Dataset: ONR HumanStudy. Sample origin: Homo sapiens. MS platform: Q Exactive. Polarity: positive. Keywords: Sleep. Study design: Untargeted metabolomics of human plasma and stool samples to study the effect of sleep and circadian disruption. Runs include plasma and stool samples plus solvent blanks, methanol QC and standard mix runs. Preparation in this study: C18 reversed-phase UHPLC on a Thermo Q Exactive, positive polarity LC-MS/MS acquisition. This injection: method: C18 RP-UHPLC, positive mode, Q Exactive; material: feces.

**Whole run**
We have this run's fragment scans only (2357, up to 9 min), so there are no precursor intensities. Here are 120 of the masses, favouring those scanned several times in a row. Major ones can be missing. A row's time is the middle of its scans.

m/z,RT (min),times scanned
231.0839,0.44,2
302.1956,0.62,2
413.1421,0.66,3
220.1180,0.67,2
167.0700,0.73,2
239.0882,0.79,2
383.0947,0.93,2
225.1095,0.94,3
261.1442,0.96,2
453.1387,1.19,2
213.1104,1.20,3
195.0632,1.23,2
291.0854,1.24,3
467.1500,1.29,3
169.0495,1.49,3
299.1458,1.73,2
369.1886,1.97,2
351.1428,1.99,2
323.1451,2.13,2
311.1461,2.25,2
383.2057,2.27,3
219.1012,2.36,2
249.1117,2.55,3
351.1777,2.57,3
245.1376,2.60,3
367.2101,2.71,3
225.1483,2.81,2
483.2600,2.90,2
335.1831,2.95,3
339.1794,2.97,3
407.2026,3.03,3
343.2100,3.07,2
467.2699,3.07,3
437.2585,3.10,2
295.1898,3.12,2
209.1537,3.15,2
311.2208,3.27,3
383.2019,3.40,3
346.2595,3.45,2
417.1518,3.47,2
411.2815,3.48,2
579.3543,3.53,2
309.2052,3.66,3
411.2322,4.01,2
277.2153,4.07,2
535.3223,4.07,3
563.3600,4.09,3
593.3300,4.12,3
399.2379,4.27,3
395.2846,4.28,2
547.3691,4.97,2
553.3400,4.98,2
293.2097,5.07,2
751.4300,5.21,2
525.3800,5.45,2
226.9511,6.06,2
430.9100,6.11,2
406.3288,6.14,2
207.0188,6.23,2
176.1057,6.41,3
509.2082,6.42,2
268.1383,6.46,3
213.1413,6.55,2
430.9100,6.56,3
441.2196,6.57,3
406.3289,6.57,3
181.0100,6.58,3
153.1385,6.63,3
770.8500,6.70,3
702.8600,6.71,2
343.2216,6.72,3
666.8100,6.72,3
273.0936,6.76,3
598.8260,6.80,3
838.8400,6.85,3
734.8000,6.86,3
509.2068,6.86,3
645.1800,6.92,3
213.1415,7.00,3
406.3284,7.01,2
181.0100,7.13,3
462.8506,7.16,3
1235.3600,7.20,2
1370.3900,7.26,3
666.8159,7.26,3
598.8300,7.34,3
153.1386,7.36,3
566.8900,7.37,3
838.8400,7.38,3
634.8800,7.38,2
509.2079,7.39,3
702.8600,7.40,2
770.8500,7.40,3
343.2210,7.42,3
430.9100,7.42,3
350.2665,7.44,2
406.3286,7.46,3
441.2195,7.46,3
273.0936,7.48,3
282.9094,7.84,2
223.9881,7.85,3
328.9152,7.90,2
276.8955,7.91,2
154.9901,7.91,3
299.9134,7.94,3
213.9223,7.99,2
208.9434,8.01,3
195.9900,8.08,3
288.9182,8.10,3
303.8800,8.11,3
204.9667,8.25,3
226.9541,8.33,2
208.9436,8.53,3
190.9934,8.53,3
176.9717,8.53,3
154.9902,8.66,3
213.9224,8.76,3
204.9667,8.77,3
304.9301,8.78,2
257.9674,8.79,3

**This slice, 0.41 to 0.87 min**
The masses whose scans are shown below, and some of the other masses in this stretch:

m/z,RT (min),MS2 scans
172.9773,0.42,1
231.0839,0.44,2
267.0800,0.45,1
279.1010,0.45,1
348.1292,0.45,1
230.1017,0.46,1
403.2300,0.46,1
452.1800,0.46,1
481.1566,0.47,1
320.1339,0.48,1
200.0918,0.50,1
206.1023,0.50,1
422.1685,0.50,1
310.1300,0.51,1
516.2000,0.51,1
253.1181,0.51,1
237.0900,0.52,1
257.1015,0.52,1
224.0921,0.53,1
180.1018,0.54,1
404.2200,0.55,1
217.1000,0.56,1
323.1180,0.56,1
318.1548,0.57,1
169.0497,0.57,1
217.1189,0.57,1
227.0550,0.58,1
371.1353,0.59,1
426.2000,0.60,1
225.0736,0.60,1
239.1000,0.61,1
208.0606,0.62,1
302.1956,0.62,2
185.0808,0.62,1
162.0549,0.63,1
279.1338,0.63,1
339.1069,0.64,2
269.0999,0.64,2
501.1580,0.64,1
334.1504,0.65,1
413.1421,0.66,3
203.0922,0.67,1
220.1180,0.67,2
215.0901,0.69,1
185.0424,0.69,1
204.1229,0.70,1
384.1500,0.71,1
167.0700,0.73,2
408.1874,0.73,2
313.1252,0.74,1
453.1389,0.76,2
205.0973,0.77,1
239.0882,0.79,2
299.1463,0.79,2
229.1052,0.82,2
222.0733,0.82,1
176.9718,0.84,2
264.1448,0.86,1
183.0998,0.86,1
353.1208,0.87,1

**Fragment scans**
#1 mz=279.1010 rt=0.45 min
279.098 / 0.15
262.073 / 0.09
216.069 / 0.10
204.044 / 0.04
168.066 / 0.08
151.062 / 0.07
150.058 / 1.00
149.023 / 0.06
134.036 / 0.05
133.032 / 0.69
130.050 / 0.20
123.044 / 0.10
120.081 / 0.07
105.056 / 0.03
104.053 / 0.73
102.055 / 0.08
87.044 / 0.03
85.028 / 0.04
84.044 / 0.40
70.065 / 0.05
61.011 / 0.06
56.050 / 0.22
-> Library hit: gamma-Glutamylmethionine; C10H18N2O5S; [M+H]+; CSCCC(NC(=O)CCC(N)C(=O)O)C(=O)O.
Peak assignments:
279.098 C10H19N2O5S+ precursor
262.073 C10H16NO5S+ (NH3 lost)
216.069 C9H14NO3S+ (CH5NO2 lost)
168.066 C8H10NO3+
150.058 C5H12NO2S+ from *NC(CCSC)C(=O)O
133.032 C5H9O2S+ from *C(CCSC)C(=O)O
130.050 C5H8NO3+ from *C(=O)CCC(N)C(=O)O
104.053 C4H10NS+
102.055 C4H8NO2+ from *CCC(N)C(=O)O
85.028 C4H5O2+
84.044 C4H6NO+
61.011 C2H5S+
56.050 C3H6N+

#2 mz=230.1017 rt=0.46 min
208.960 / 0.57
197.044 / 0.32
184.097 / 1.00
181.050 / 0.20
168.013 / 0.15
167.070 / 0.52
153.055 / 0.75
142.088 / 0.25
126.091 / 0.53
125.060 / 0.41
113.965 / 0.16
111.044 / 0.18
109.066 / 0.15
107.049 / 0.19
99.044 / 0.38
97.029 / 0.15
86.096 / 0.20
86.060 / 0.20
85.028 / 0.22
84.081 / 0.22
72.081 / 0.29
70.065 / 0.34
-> Likely formula C10H15NO5 ([M+H]+, ion C10H16NO5+). Confidence 0.84.
Peak assignments:
184.097 C9H14NO3+ (CH2O2 lost)
181.050 C9H9O4+
167.070 C9H11O3+ (CH5NO2 lost)
153.055 C8H9O3+ (C2H7NO2 lost)
126.091 C7H12NO+
125.060 C7H9O2+
111.044 C6H7O2+
109.066 C7H9O+
107.049 C7H7O+
99.044 C5H7O2+
97.029 C5H5O2+
86.096 C5H12N+
86.060 C4H8NO+
85.028 C4H5O2+
84.081 C5H10N+
72.081 C4H10N+
70.065 C4H8N+

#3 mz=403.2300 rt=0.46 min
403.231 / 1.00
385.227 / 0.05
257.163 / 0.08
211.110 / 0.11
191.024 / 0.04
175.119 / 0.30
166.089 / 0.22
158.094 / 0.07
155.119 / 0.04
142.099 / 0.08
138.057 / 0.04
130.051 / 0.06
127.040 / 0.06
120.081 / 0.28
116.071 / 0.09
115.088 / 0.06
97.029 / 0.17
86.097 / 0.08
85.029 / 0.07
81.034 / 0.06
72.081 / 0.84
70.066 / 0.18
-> Tentative composition C16H31N6O6+. Confidence 0.69.
Peak assignments:
403.231 C16H31N6O6+ precursor
175.119 C6H15N4O2+
130.051 C5H8NO3+
127.040 C6H7O3+
120.081 C8H10N+
116.071 C5H10NO2+
115.088 C5H11N2O+
97.029 C5H5O2+
86.097 C5H12N+
85.029 C4H5O2+
81.034 C5H5O+
72.081 C4H10N+
70.066 C4H8N+

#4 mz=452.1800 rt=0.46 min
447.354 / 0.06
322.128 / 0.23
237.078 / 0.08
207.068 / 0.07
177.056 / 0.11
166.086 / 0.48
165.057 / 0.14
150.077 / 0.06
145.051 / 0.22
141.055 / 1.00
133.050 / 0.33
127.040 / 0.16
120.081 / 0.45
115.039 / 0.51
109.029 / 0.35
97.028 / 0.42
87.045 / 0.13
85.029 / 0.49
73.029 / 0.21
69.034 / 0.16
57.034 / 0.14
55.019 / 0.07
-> The ion is C18H30NO12+. Confidence 0.99.
Peak assignments:
322.128 C16H20NO6+
166.086 C9H12NO2+
150.077 C5H12NO4+
141.055 C7H9O3+
133.050 C5H9O4+
115.039 C5H7O3+
109.029 C6H5O2+
97.028 C5H5O2+
87.045 C4H7O2+
85.029 C4H5O2+
73.029 C3H5O2+
69.034 C4H5O+
57.034 C3H5O+
55.019 C3H3O+

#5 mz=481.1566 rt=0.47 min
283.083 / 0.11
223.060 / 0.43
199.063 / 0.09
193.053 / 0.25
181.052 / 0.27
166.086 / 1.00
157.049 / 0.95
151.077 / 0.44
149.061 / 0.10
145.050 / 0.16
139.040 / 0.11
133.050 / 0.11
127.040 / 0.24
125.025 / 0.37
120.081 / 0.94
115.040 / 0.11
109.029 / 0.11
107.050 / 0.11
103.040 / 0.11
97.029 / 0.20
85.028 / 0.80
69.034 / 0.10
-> Mass differences fit C12H20O10 to 157.049. Fragments with one fitting formula: 120.081 C8H10N+, 109.029 C6H5O2+, 107.050 C7H7O+, 85.028 C4H5O2+. Commonly read as 120.081 (phenylalanine immonium), though other structures fit.

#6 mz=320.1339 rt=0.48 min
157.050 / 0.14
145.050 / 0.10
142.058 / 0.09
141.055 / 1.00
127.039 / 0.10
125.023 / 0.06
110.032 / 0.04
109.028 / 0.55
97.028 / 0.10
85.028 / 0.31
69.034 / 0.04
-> Likely formula C13H18O8 ([M+NH4]+, ion C13H22NO8+). Confidence 1.00.
Peak assignments:
157.050 C7H9O4+
145.050 C6H9O4+
141.055 C7H9O3+
127.039 C6H7O3+
125.023 C6H5O3+
109.028 C6H5O2+
97.028 C5H5O2+
85.028 C4H5O2+
69.034 C4H5O+
Chance of each structure for C13H18O8 [M+NH4]+:
Methoxybenzenediol + O-Hex, COc1cc(O)ccc1OC1OC(CO)C(O)C(O)C1O: 26%
COc1cc(O)cc(OC2OC(CO)C(O)C(O)C2O)c1: 13%
Tachioside, COc1cc(OC2OC(CO)C(O)C(O)C2O)ccc1O: 12%
COc1ccc(O)c(OC2OC(CO)C(O)C(O)C2O)c1: 7%
COc1c(O)cccc1OC1OC(CO)C(O)C(O)C1O: 6%
other: 36%

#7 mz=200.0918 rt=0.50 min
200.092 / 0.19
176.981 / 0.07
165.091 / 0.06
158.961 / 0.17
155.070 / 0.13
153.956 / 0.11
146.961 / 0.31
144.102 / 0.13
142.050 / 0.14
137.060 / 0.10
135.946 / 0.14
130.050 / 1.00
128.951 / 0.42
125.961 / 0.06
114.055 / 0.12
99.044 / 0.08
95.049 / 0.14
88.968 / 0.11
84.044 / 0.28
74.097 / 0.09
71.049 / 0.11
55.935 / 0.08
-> The ion is C9H14NO4+. Confidence 0.99.
Peak assignments:
200.092 C9H14NO4+ precursor
155.070 C8H11O3+ (CH3NO lost)
144.102 C7H14NO2+ (C2O2 lost)
142.050 C6H8NO3+ (C3H6O lost)
137.060 C8H9O2+ (CH5NO2 lost)
130.050 C5H8NO3+ (C4H6O lost)
114.055 C5H8NO2+ (C4H6O2 lost)
99.044 C5H7O2+
95.049 C6H7O+
84.044 C4H6NO+
71.049 C4H7O+
Chance of each structure for C9H13NO4 [M+H]+:
5-oxo-1-(3-oxobutyl)pyrrolidine-2-carboxylic acid, CC(=O)CCN1C(=O)CCC1C(=O)O: 24%
1-butanoyl-5-oxopyrrolidine-2-carboxylic acid, CCCC(=O)N1C(=O)CCC1C(=O)O: 4%
O=C1CCC(C(=O)OCC=CCO)N1 (in silico): 3%
other: 69%

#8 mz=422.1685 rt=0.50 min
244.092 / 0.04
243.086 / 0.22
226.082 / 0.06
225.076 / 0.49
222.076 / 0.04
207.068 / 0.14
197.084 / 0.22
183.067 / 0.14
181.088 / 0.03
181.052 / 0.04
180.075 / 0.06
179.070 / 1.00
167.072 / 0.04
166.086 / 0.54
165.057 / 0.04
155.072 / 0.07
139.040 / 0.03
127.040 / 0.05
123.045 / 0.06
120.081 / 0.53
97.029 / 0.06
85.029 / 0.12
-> Candidate ion formulas, none certain: C16H29N3O8P+, score 0.10. Fragments with one fitting formula: 123.045 C7H7O2+, 120.081 C8H10N+, 97.029 C5H5O2+, 85.029 C4H5O2+. Commonly read as 120.081 (phenylalanine immonium), though other structures fit.

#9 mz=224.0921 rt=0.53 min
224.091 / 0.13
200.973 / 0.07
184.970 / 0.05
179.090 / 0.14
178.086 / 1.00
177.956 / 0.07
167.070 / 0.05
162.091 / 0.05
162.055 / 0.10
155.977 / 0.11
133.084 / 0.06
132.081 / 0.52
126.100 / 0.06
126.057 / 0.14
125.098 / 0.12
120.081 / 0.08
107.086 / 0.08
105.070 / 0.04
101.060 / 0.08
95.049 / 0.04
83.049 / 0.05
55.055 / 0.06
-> Likely formula C11H13NO4 ([M+H]+, ion C11H14NO4+). Confidence 0.93. Class: Carboxylic acids and derivatives.
Peak assignments:
224.091 C11H14NO4+ precursor
178.086 C10H12NO2+ (CH2O2 lost)
167.070 C9H11O3+ (C2H3NO lost)
162.091 C10H12NO+ (CH2O3 lost)
162.055 C9H8NO2+ (C2H6O2 lost)
132.081 C9H10N+ (C2H4O4 lost)
120.081 C8H10N+
107.086 C8H11+
105.070 C8H9+
101.060 C5H9O2+
95.049 C6H7O+
83.049 C5H7O+
55.055 C4H7+
Chance of each structure for C11H13NO4 [M+H]+:
2-(carboxymethylamino)-3-phenylpropanoic acid, O=C(O)CNC(Cc1ccccc1)C(=O)O: 10%
other: 90%

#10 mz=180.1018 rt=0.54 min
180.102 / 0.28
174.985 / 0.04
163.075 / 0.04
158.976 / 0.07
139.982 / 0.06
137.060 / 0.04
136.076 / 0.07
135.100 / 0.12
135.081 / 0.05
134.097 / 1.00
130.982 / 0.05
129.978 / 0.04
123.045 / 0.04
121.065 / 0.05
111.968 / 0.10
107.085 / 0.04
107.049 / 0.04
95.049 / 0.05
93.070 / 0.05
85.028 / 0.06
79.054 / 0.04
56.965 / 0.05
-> Likely formula C10H13NO2 ([M+H]+, ion C10H14NO2+). Confidence 0.94.
Peak assignments:
180.102 C10H14NO2+ precursor
163.075 C10H11O2+ (NH3 lost)
136.076 C8H10NO+ (C2H4O lost)
134.097 C9H12N+ (CH2O2 lost)
123.045 C7H7O2+ (C3H7N lost)
121.065 C8H9O+ (C2H5NO lost)
95.049 C6H7O+ (C4H7NO lost)
93.070 C7H9+ (C3H5NO2 lost)
85.028 C4H5O2+ (C6H9N lost)

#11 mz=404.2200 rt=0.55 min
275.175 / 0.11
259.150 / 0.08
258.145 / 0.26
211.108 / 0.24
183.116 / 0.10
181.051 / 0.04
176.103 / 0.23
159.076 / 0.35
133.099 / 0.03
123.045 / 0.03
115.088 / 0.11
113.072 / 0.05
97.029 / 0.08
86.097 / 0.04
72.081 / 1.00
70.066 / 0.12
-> Mass differences fit C5H7NO3 to 275.175. Fragments with one fitting formula: 115.088 C5H11N2O+, 72.081 C4H10N+, 70.066 C4H8N+.

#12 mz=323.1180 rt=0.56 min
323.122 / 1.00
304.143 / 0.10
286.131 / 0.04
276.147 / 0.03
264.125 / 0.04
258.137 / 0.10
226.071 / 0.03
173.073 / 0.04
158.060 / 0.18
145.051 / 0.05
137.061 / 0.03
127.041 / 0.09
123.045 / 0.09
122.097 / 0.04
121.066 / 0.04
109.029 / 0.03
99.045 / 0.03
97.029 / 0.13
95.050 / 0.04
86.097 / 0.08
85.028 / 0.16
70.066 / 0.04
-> Fragments with one fitting formula: 122.097 C8H12N+, 99.045 C5H7O2+, 97.029 C5H5O2+, 95.050 C6H7O+, 86.097 C5H12N+, 85.028 C4H5O2+, 70.066 C4H8N+. Commonly read as 86.097 (leucine or isoleucine immonium), 70.066 (proline immonium), though other structures fit.

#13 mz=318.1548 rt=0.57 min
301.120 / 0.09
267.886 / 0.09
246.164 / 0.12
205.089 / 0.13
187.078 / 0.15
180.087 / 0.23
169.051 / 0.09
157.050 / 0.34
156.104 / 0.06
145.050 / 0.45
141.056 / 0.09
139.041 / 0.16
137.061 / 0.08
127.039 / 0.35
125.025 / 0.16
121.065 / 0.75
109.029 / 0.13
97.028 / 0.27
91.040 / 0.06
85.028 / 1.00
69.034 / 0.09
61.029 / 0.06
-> The ion is C14H24NO7+. Confidence 1.00.
Peak assignments:
180.087 C6H14NO5+
157.050 C7H9O4+
145.050 C6H9O4+
137.061 C8H9O2+
127.039 C6H7O3+
125.025 C6H5O3+
121.065 C8H9O+
109.029 C6H5O2+
97.028 C5H5O2+
91.040 C3H7O3+
85.028 C4H5O2+
69.034 C4H5O+
61.029 C2H5O2+

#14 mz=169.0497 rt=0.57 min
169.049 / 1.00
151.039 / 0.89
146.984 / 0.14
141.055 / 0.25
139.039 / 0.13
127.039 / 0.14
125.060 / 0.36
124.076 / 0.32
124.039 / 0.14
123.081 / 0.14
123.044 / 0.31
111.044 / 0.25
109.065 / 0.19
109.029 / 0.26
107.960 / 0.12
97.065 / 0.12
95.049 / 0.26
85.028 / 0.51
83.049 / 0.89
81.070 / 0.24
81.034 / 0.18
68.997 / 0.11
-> The ion is C8H9O4+. Confidence 1.00.
Peak assignments:
169.049 C8H9O4+ precursor
151.039 C8H7O3+ (H2O lost)
141.055 C7H9O3+ (CO lost)
139.039 C7H7O3+ (CH2O lost)
127.039 C6H7O3+ (C2H2O lost)
125.060 C7H9O2+ (CO2 lost)
123.044 C7H7O2+ (CH2O2 lost)
111.044 C6H7O2+ (C2H2O2 lost)
109.029 C6H5O2+ (C2H4O2 lost)
97.065 C6H9O+ (C2O3 lost)
95.049 C6H7O+ (C2H2O3 lost)
85.028 C4H5O2+ (C4H4O2 lost)
83.049 C5H7O+ (C3H2O3 lost)
81.070 C6H9+ (C2O4 lost)
81.034 C5H5O+ (C3H4O3 lost)
68.997 C3HO2+

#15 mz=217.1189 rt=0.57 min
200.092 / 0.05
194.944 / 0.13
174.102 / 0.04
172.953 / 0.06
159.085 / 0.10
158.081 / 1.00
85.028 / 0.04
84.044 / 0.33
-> Level 3: related to the [M+H]+ ion of Aceglutamide, CC(=O)NC(CCC(N)=O)C(=O)O, with +C2H4 (+28.0313 Da). 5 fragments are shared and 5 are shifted. Likely C9H16N2O4, observed as [M+H]+. The scaffold is a hypothesis.
Peak assignments:
200.092 C9H14NO4+ (NH3 lost)
158.081 C7H12NO3+ (C2H5NO lost)
84.044 C4H6NO+

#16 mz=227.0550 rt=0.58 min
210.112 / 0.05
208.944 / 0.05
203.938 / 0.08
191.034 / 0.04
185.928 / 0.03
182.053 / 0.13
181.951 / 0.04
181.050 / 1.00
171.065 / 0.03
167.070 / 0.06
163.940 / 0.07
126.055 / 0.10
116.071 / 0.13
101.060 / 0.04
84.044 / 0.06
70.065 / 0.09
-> Likely formula C10H10O6 ([M+H]+, ion C10H11O6+). Confidence 0.97.
Peak assignments:
181.050 C9H9O4+ (CH2O2 lost)

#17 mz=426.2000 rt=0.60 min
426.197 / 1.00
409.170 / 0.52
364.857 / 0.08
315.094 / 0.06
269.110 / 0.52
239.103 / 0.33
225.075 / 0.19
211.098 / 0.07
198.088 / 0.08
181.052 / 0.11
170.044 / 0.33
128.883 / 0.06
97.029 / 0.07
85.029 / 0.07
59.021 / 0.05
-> Candidate ion formulas, none certain: C21H29N3NaO5+, score 0.24; C16H33N3O8P+, score 0.08. Fragments with one fitting formula: 85.029 C4H5O2+.

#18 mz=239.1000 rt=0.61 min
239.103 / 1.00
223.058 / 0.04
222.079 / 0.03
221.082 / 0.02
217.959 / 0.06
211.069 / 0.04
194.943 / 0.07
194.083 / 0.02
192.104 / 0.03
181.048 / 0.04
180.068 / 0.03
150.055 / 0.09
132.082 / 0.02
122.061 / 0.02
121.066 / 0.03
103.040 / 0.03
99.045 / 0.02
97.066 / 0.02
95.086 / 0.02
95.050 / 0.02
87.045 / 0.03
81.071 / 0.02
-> Comes out with scan 15, and together they fit one molecule, C9H16N2O4, as [M+H]+ there and [M+Na]+ here. Going by this scan only: Mass differences fit C2H4 to 211.069. Fragments with one fitting formula: 99.045 C5H7O2+, 95.050 C6H7O+, 87.045 C4H7O2+, 81.071 C6H9+.

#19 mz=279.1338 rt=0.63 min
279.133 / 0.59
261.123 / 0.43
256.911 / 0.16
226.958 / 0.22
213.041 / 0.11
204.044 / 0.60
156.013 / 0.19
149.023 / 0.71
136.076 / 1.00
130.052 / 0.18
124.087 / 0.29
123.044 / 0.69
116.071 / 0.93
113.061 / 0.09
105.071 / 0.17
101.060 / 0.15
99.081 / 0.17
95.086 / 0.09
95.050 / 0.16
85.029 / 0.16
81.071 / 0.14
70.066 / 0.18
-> Tentative composition C14H19N2O4+. Confidence 0.59.
Peak assignments:
279.133 C14H19N2O4+ precursor
261.123 C14H17N2O3+ (H2O lost)
149.023 C8H5O3+
136.076 C8H10NO+
123.044 C7H7O2+
116.071 C5H10NO2+
113.061 C6H9O2+
105.071 C8H9+
101.060 C5H9O2+
99.081 C6H11O+
95.086 C7H11+
95.050 C6H7O+
85.029 C4H5O2+
81.071 C6H9+
70.066 C4H8N+
Chance of each structure for C14H18N2O4 [M+H]+:
tyrosyl-proline, NC(Cc1ccc(O)cc1)C(=O)N1CCCC1C(=O)O: 22%
other: 78%

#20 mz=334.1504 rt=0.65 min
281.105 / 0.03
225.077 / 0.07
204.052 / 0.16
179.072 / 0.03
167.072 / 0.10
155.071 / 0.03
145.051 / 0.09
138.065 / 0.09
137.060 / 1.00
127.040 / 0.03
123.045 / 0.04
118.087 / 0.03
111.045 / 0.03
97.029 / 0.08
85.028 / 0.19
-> Level 3: C14H20O8 | [M+NH4]+ | 2-Hydroxy-4-(2-hydroxyethyl)phenyl-beta-D-glucopyranoside or isomer | OCCc1ccc(OC2OC(CO)C(O)C(O)C2O)c(O)c1.
Peak assignments:
155.071 C8H11O3+
137.060 C8H9O2+
127.040 C6H7O3+
85.028 C4H5O2+

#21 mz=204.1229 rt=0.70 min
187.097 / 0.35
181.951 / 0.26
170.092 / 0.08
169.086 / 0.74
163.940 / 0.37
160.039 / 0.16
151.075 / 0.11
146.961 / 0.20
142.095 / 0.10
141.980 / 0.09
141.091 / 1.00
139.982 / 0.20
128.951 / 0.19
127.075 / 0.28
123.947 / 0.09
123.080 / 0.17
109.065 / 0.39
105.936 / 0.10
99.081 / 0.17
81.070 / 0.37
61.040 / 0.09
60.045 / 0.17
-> Likely formula C9H14O4 ([M+NH4]+, ion C9H18NO4+). Confidence 0.94.
Peak assignments:
187.097 C9H15O4+ (NH3 lost)
169.086 C9H13O3+ (H2O + NH3 lost)
151.075 C9H11O2+ (2 H2O + NH3 lost)
141.091 C8H13O2+ (CH5NO2 lost)
127.075 C7H11O2+ (C2H7NO2 lost)
109.065 C7H9O+
99.081 C6H11O+
81.070 C6H9+
Chance of each structure for C9H14O4 [M+NH4]+:
1,1-Cyclopentanediacetic acid, O=C(O)CC1(CC(=O)O)CCCC1: 40%
3-(2,2-dimethyl-5-oxooxolan-3-yl)propanoic acid, CC1(C)OC(=O)CC1CCC(=O)O: 4%
other: 56%

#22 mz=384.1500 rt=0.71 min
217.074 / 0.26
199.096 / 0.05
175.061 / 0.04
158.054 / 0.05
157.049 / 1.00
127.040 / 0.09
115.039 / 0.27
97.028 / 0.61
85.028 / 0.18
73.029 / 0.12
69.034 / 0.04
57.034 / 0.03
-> The ion is C14H26NO11+. Confidence 0.99. Class: Organooxygen compounds.
Peak assignments:
199.096 C10H15O4+
157.049 C7H9O4+
127.040 C6H7O3+
115.039 C5H7O3+
97.028 C5H5O2+
85.028 C4H5O2+
73.029 C3H5O2+
69.034 C4H5O+

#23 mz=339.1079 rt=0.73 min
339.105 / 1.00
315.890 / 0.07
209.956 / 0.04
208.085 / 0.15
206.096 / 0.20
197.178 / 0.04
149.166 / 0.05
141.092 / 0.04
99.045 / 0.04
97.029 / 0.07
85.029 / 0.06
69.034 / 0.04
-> Appears at about the same time as scan 20, and together they fit one molecule, C14H20O8, as [M+NH4]+ there and [M+Na]+ here. So this ion is probably C14H20NaO8+.

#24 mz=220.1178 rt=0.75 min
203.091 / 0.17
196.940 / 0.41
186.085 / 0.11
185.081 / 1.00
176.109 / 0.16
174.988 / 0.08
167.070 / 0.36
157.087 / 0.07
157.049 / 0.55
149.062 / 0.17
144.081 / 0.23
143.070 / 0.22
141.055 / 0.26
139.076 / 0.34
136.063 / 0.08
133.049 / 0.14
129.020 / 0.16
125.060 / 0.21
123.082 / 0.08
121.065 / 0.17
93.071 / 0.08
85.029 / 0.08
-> The ion is C9H18NO5+. Confidence 0.94.
Peak assignments:
203.091 C9H15O5+ (NH3 lost)
185.081 C9H13O4+ (H2O + NH3 lost)
167.070 C9H11O3+ (2 H2O + NH3 lost)
157.049 C7H9O4+
143.070 C7H11O3+ (C2H7NO2 lost)
141.055 C7H9O3+
139.076 C8H11O2+
133.049 C5H9O4+ (C4H9NO lost)
125.060 C7H9O2+
121.065 C8H9O+
93.071 C7H9+
85.029 C4H5O2+

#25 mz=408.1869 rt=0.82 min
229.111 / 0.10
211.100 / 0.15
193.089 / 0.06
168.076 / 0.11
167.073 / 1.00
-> The ion is C17H30NO10+. Confidence 1.00.

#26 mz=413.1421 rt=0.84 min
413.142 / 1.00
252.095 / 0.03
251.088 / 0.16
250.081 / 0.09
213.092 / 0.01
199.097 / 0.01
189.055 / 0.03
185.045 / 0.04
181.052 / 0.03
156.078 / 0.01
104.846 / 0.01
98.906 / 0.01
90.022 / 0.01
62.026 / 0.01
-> [M+Na]+ of C17H26O10; a weak lead is COc1cc(CC(O)CO)cc(OC)c1OC1OC(CO)C(O)C(O)C1O or something close to it. Confidence 0.60.
Peak assignments:
413.142 C17H26NaO10+ precursor
251.088 C11H16NaO5+
213.092 C14H13O2+
199.097 C10H15O4+
189.055 C11H9O3+
185.045 C8H9O5+

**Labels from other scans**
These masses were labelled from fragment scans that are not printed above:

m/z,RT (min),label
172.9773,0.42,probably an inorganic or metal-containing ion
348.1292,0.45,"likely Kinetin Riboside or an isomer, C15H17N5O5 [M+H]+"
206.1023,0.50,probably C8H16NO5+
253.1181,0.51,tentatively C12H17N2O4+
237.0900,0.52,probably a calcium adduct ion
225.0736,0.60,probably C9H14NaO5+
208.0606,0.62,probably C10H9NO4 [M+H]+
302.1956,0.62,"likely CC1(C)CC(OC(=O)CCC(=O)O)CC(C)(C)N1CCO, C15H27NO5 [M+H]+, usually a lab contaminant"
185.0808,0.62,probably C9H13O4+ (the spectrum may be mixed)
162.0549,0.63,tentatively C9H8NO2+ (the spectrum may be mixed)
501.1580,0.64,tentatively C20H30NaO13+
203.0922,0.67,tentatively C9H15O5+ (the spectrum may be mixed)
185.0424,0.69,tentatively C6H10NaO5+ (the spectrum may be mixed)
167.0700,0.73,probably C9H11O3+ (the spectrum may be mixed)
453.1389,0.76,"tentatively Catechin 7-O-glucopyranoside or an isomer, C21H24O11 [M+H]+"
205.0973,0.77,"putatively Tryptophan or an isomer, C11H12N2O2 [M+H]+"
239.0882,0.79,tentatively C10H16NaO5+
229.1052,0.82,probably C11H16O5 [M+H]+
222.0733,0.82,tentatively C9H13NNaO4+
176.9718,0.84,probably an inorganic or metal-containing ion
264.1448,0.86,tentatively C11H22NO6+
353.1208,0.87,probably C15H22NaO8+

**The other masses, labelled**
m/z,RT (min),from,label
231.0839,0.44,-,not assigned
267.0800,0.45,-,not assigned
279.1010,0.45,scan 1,"putatively gamma-Glutamylmethionine, C10H18N2O5S [M+H]+"
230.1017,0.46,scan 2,probably C10H15NO5 [M+H]+
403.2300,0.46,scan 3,tentatively C16H31N6O6+
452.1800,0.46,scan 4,C18H30NO12+
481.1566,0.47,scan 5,not assigned
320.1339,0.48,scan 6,probably C13H18O8 [M+NH4]+
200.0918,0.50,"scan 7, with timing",probably [M+H-NH3]+ of the molecule that gives 217.1189 (C9H16N2O4)
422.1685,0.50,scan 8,not assigned
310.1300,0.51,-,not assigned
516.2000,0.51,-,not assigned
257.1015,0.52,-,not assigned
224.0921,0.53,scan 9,probably C11H13NO4 [M+H]+
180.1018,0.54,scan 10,probably C10H13NO2 [M+H]+
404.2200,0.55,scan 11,not assigned
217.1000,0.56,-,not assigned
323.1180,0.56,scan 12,not assigned
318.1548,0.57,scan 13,C14H24NO7+
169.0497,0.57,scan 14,C8H9O4+
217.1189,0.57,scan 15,probably C9H16N2O4 [M+H]+
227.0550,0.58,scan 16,probably C10H10O6 [M+H]+
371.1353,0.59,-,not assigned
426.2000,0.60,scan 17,not assigned
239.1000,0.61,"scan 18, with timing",probably [M+Na]+ of the molecule that gives 217.1189 (C9H16N2O4)
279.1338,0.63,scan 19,tentatively C14H19N2O4+
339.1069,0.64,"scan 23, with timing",probably [M+Na]+ of the molecule that gives 334.1504 (C14H20O8)
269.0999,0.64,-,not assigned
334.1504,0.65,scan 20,"tentatively 2-Hydroxy-4-(2-hydroxyethyl)phenyl-beta-D-glucopyranoside or an isomer, C14H20O8 [M+NH4]+"
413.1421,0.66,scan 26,"tentatively COc1cc(CC(O)CO)cc(OC)c1OC1OC(CO)C(O)C(O)C1O or an isomer, C17H26O10 [M+Na]+"
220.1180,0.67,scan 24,C9H18NO5+
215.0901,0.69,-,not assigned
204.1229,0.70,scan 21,probably C9H14O4 [M+NH4]+
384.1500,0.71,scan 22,C14H26NO11+
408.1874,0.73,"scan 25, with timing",probably [M+NH4]+ of the molecule that gives 413.1421 (tentatively COc1cc(CC(O)CO)cc(OC)c1OC1OC(CO)C(O)C(O)C1O or an isomer)
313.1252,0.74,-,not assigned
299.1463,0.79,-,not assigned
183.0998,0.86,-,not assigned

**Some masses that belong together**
- At 0.57 min, 3 masses probably come from one molecule, C9H16N2O4: 217.1189 [M+H]+, 239.1000 [M+Na]+ and 200.0918 [M+H-NH3]+.
- At 0.65 min, 2 masses probably come from one molecule, tentatively 2-Hydroxy-4-(2-hydroxyethyl)phenyl-beta-D-glucopyranoside or an isomer (C14H20O8): 334.1504 [M+NH4]+ and 339.1069 [M+Na]+.
- At 0.66 min, 2 masses probably come from one molecule, tentatively COc1cc(CC(O)CO)cc(OC)c1OC1OC(CO)C(O)C(O)C1O or an isomer (C17H26O10): 413.1421 [M+Na]+ and 408.1874 [M+NH4]+.